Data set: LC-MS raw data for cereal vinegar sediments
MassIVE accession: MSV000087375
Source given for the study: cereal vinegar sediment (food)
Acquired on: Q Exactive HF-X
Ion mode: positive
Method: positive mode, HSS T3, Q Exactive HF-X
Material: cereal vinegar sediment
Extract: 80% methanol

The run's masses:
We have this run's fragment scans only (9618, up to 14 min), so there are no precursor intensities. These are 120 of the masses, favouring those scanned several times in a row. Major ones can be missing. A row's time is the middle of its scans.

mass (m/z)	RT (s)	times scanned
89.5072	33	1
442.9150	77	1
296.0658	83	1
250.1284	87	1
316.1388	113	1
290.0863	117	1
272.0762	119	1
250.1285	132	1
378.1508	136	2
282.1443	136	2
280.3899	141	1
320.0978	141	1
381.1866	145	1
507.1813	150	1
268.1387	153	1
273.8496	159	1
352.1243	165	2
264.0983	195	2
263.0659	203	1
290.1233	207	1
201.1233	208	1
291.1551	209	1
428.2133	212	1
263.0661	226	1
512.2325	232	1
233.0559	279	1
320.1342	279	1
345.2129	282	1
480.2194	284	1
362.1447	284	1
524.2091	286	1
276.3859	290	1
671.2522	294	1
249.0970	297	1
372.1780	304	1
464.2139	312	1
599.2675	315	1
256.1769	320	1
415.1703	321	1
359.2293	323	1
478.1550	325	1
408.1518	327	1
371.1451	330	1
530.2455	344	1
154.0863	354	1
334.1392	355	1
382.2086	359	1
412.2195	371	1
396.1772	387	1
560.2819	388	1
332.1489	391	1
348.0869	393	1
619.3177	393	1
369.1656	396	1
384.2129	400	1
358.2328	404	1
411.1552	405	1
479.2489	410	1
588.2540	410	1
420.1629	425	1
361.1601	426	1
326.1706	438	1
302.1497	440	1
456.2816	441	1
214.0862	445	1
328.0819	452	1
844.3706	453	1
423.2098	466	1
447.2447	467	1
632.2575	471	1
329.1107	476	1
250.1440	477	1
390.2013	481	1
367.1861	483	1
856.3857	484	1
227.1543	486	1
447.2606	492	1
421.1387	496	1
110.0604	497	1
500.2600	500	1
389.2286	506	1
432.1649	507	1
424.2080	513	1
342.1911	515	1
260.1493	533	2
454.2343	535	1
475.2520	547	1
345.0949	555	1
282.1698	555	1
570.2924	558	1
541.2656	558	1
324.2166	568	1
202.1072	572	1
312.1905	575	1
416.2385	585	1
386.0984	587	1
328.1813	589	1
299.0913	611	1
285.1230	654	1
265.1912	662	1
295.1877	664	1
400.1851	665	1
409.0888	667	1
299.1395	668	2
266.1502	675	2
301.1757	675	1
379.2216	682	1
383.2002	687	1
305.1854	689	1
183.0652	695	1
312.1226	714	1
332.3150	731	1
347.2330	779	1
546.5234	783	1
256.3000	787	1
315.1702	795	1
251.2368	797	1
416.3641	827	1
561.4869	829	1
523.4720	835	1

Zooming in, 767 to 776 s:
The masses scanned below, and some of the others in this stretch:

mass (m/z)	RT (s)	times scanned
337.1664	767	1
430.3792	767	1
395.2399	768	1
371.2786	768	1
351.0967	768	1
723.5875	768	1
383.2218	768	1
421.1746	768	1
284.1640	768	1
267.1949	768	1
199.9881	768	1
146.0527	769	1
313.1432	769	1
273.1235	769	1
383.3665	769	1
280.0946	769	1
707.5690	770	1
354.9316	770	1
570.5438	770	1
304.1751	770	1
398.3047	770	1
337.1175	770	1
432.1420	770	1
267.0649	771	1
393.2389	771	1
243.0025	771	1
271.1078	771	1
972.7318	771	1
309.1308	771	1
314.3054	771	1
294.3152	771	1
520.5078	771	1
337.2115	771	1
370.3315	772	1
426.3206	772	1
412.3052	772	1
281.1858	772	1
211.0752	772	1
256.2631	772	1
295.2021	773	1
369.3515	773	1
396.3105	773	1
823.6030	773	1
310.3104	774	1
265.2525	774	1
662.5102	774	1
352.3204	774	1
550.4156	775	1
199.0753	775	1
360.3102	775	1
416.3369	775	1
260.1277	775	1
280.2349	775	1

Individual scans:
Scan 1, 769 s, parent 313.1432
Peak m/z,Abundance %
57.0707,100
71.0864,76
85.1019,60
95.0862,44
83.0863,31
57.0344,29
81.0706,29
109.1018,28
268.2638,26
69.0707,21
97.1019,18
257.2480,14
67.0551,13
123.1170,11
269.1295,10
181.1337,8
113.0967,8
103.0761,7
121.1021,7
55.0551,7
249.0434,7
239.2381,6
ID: Likely formula C19H20O4 ([M+H]+, ion C19H21O4+). (p = 0.71).
Annotated peaks: 55.0551: C4H7+ | 57.0344: C3H5O+ | 57.0707: C4H9+ | 67.0551: C5H7+ | 69.0707: C5H9+ | 71.0864: C5H11+ | 81.0706: C6H9+ | 83.0863: C6H11+ | 85.1019: C6H13+ | 95.0862: C7H11+ | 97.1019: C7H13+ | 103.0761: C5H11O2+ | 109.1018: C8H13+ | 113.0967: C7H13O+ | 121.1021: C9H13+ | 123.1170: C9H15+

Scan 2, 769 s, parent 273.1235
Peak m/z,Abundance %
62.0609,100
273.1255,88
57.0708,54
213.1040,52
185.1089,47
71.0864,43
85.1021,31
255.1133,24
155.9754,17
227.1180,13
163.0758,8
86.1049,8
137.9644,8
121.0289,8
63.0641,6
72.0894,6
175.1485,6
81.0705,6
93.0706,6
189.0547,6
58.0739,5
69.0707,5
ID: Tentative composition C15H17N2O3+. (p = 0.72).
Annotated peaks: 57.0708: C4H9+ | 62.0609: C2H8NO+ | 69.0707: C5H9+ | 71.0864: C5H11+ | 81.0705: C6H9+ | 93.0706: C7H9+ | 121.0289: C7H5O2+ | 163.0758: C10H11O2+ | 185.1089: C12H13N2+ loss of C3H4O3 | 189.0547: C11H9O3+ loss of C4H8N2 | 213.1040: C13H13N2O+ loss of C2H4O2 | 227.1180: C14H15N2O+ loss of CH2O2 | 255.1133: C15H15N2O2+ loss of H2O | 273.1255: C15H17N2O3+ precursor

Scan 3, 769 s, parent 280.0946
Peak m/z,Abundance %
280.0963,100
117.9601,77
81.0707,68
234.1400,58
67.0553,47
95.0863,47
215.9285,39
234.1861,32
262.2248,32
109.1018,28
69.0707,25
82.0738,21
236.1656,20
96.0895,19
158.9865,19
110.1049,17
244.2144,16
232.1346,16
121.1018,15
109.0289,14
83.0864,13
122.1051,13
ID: Fragments with one fitting formula: 121.1018 C9H13+, 109.1018 C8H13+, 109.0289 C6H5O2+, 95.0863 C7H11+, 83.0864 C6H11+, 81.0707 C6H9+, 69.0707 C5H9+.

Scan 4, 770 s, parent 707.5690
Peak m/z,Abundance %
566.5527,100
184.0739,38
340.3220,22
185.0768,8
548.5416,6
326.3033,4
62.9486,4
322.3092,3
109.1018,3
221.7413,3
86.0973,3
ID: Composition C38H80N2O7P+; not identified further. (p = 0.92).
Annotated peaks: 184.0739: C5H15NO4P+ | 340.3220: C21H42NO2+ | 548.5416: C36H70NO2+ | 566.5527: C36H72NO3+

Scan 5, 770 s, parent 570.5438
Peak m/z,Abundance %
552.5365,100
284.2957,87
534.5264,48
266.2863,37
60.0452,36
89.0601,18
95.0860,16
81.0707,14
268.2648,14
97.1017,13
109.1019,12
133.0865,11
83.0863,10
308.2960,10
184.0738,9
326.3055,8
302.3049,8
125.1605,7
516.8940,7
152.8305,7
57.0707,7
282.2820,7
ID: Likely formula C35H71NO4 ([M+H]+, ion C35H72NO4+). (p = 0.95).
Annotated peaks: 57.0707: C4H9+ | 60.0452: C2H6NO+ | 81.0707: C6H9+ | 83.0863: C6H11+ | 95.0860: C7H11+ | 97.1017: C7H13+ | 109.1019: C8H13+ | 266.2863: C18H36N+ | 268.2648: C17H34NO+ | 284.2957: C18H38NO+ | 308.2960: C20H38NO+ | 534.5264: C35H68NO2+ loss of 2 H2O | 552.5365: C35H70NO3+ loss of H2O

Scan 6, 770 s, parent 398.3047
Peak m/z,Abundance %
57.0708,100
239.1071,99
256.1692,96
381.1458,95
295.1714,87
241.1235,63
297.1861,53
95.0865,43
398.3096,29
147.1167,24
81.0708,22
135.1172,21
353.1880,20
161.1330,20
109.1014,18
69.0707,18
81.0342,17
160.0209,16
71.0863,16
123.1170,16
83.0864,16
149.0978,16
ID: Fragments with one fitting formula: 161.1330 C12H17+, 135.1172 C10H15+, 123.1170 C9H15+, 109.1014 C8H13+, 95.0865 C7H11+, 83.0864 C6H11+, 81.0708 C6H9+, 81.0342 C5H5O+, 71.0863 C5H11+, 69.0707 C5H9+, 57.0708 C4H9+.

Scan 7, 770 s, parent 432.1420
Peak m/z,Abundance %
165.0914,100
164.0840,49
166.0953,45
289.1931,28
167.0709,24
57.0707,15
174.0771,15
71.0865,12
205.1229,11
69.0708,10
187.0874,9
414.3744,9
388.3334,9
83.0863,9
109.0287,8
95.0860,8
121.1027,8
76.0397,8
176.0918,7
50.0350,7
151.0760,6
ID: Fragments with one fitting formula: 174.0771 C7H12NO4+, 109.0287 C6H5O2+, 95.0860 C7H11+, 83.0863 C6H11+, 76.0397 C2H6NO2+, 71.0865 C5H11+, 69.0708 C5H9+, 57.0707 C4H9+.

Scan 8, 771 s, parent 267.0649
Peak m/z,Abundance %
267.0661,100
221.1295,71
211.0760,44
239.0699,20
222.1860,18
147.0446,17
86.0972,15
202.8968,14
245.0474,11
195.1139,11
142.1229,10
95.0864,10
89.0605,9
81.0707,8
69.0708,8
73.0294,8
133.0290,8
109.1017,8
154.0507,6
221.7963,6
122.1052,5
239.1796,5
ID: Fragments with one fitting formula: 109.1017 C8H13+, 95.0864 C7H11+, 89.0605 C4H9O2+, 86.0972 C5H12N+, 81.0707 C6H9+, 69.0708 C5H9+. Commonly read as 86.0972 (leucine or isoleucine immonium), though other structures fit.

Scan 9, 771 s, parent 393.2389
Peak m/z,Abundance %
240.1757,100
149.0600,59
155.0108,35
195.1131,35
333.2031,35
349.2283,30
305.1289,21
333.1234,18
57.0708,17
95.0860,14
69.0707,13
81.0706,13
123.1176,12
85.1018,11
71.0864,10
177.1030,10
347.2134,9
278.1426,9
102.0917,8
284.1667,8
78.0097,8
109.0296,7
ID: Fragments with one fitting formula: 123.1176 C9H15+, 102.0917 C5H12NO+, 95.0860 C7H11+, 85.1018 C6H13+, 81.0706 C6H9+, 71.0864 C5H11+, 69.0707 C5H9+, 57.0708 C4H9+.

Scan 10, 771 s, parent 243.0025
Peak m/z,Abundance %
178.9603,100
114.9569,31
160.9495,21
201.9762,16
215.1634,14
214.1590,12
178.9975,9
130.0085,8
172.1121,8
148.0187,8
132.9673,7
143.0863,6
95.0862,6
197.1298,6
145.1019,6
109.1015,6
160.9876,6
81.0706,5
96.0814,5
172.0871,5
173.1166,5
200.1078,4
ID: Unknown.

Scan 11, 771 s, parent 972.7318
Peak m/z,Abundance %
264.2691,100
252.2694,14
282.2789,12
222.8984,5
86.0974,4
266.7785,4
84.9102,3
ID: Likely formula C54H101NO13 ([M+H]+, ion C54H102NO13+). (p = 0.95). Likely class: Sphingolipids.
Annotated peaks: 86.0974: C5H12N+ | 252.2694: C17H34N+ | 264.2691: C18H34N+

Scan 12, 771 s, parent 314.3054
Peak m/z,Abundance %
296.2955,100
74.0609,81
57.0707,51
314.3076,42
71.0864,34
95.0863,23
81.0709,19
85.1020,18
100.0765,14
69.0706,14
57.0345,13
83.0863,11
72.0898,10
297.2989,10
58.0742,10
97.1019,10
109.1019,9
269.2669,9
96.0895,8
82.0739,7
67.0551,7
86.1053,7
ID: Composition C19H40NO2+; not identified further. (p = 1.00).
Annotated peaks: 57.0345: C3H5O+ | 57.0707: C4H9+ | 67.0551: C5H7+ | 69.0706: C5H9+ | 71.0864: C5H11+ | 74.0609: C3H8NO+ | 81.0709: C6H9+ | 83.0863: C6H11+ | 85.1020: C6H13+ | 95.0863: C7H11+ | 97.1019: C7H13+ | 100.0765: C5H10NO+ | 109.1019: C8H13+ | 296.2955: C19H38NO+ loss of H2O | 314.3076: C19H40NO2+ precursor

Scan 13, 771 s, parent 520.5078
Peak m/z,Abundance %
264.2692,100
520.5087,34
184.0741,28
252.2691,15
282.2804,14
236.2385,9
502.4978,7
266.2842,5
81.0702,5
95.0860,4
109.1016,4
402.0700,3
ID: Level 3: Cer 18:1;O2/16:0 | C34H67NO3 | [M+H-H2O]+.
Annotated peaks: 81.0702: C6H9+ | 95.0860: C7H11+ | 109.1016: C8H13+ | 236.2385: C16H30N+ | 252.2691: C17H34N+ | 264.2692: C18H34N+ | 282.2804: C18H36NO+ | 520.5087: C34H66NO2+ precursor

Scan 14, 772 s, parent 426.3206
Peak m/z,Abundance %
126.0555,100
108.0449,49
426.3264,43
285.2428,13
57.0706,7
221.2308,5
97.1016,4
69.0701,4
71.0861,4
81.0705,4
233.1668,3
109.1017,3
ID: Composition C24H44NO5+; not identified further. (p = 0.97).
Annotated peaks: 57.0706: C4H9+ | 69.0701: C5H9+ | 71.0861: C5H11+ | 97.1016: C7H13+ | 108.0449: C6H6NO+ | 126.0555: C6H8NO2+ | 285.2428: C17H33O3+ | 426.3264: C24H44NO5+ precursor

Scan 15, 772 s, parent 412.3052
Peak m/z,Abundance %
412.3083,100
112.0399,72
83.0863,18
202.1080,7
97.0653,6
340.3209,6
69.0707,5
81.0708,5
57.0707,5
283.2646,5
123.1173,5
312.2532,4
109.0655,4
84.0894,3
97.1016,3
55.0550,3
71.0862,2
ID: Tentative composition C23H42NO5+. (p = 0.81).
Annotated peaks: 57.0707: C4H9+ | 69.0707: C5H9+ | 81.0708: C6H9+ | 83.0863: C6H11+ | 97.0653: C6H9O+ | 97.1016: C7H13+ | 109.0655: C7H9O+ | 112.0399: C5H6NO2+ | 123.1173: C9H15+ | 202.1080: C9H16NO4+ | 283.2646: C18H35O2+ | 412.3083: C23H42NO5+ precursor

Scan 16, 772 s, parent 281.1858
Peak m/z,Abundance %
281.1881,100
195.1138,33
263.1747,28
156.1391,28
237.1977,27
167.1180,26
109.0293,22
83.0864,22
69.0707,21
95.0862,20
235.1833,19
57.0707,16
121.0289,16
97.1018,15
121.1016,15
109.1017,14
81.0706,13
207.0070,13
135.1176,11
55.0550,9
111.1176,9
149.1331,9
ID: Composition C15H25N2O3+; not identified further. (p = 0.99).
Annotated peaks: 55.0550: C4H7+ | 57.0707: C4H9+ | 69.0707: C5H9+ | 81.0706: C6H9+ | 83.0864: C6H11+ | 95.0862: C7H11+ | 97.1018: C7H13+ | 109.0293: C6H5O2+ | 109.1017: C8H13+ | 111.1176: C8H15+ | 121.0289: C7H5O2+ | 121.1016: C9H13+ | 135.1176: C10H15+ | 149.1331: C11H17+ | 156.1391: C9H18NO+ | 167.1180: C9H15N2O+ | 195.1138: C10H15N2O2+ loss of C5H10O | 237.1977: C14H25N2O+ loss of CO2 | 281.1881: C15H25N2O3+ precursor

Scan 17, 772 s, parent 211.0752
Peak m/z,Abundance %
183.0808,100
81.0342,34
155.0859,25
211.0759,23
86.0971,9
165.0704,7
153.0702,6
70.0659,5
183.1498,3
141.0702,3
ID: Composition C14H11O2+; not identified further. (p = 1.00).
Annotated peaks: 81.0342: C5H5O+ | 153.0702: C12H9+ loss of C2H2O2 | 155.0859: C12H11+ loss of C2O2 | 165.0704: C13H9+ loss of CH2O2 | 183.0808: C13H11O+ loss of CO | 211.0759: C14H11O2+ precursor

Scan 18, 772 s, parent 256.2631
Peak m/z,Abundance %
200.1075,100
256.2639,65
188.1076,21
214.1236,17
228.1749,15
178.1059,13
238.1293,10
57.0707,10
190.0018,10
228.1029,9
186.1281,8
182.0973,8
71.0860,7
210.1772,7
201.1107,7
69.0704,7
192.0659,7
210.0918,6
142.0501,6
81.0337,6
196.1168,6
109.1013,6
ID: Fragments with one fitting formula: 71.0860 C5H11+, 69.0704 C5H9+, 57.0707 C4H9+.

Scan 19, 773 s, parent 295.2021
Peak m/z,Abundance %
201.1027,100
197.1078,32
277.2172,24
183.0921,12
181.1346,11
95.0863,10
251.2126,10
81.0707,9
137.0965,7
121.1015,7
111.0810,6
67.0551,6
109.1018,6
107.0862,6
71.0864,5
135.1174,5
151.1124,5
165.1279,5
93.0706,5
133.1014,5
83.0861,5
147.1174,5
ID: Fragments with one fitting formula: 151.1124 C10H15O+, 137.0965 C9H13O+, 135.1174 C10H15+, 121.1015 C9H13+, 111.0810 C7H11O+, 109.1018 C8H13+, 107.0862 C8H11+, 95.0863 C7H11+, 81.0707 C6H9+, 71.0864 C5H11+, 67.0551 C5H7+.

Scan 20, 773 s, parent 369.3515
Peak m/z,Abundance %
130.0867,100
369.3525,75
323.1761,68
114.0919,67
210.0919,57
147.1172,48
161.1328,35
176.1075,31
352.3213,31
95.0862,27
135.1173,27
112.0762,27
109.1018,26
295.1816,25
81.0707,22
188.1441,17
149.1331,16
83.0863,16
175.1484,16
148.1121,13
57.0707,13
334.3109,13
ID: Tentative composition C27H45+.

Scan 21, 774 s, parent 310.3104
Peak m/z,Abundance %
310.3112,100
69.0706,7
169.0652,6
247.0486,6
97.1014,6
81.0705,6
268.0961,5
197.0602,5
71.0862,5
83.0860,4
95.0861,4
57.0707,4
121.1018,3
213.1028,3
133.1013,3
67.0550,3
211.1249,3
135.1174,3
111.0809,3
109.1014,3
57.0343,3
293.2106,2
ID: Tentative composition C20H40NO+. (p = 0.63).
Annotated peaks: 57.0343: C3H5O+ | 57.0707: C4H9+ | 67.0550: C5H7+ | 69.0706: C5H9+ | 71.0862: C5H11+ | 81.0705: C6H9+ | 83.0860: C6H11+ | 95.0861: C7H11+ | 97.1014: C7H13+ | 109.1014: C8H13+ | 111.0809: C7H11O+ | 121.1018: C9H13+ | 133.1013: C10H13+ | 135.1174: C10H15+ | 310.3112: C20H40NO+ precursor

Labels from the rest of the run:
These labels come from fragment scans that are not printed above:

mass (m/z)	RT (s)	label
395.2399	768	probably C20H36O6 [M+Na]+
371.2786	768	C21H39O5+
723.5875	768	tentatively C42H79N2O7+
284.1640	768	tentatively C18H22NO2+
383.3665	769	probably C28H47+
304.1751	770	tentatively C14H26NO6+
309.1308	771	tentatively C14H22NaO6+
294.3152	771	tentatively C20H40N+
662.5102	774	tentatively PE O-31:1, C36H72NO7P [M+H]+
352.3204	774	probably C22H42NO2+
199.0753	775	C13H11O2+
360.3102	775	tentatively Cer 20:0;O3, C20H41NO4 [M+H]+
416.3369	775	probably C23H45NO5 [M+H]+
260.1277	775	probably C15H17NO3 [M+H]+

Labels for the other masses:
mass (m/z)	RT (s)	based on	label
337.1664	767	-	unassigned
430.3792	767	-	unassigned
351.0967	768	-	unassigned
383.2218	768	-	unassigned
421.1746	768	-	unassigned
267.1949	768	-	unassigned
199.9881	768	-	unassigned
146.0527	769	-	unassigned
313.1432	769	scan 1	probably C19H20O4 [M+H]+
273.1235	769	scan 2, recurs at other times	tentatively C15H17N2O3+ (perhaps background, or a peak's tail)
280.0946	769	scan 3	unassigned
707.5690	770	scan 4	C38H80N2O7P+
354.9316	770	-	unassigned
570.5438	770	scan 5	probably C35H71NO4 [M+H]+
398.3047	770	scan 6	unassigned
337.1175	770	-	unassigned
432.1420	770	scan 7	unassigned
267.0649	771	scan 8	unassigned
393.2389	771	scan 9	unassigned
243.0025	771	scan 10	unassigned
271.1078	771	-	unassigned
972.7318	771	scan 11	probably C54H101NO13 [M+H]+
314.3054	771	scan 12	C19H40NO2+
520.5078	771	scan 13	Cer 18:1;O2/16:0, C34H67NO3 [M+H-H2O]+
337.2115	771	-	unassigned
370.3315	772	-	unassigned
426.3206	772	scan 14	C24H44NO5+
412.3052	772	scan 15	tentatively C23H42NO5+
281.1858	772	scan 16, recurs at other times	C15H25N2O3+ (perhaps background, or a peak's tail)
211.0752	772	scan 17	C14H11O2+
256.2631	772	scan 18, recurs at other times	unassigned (perhaps background, or a peak's tail)
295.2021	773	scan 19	unassigned
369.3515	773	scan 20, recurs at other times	tentatively C27H45+ (perhaps background, or a peak's tail)
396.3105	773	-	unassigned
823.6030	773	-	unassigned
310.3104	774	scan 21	tentatively C20H40NO+
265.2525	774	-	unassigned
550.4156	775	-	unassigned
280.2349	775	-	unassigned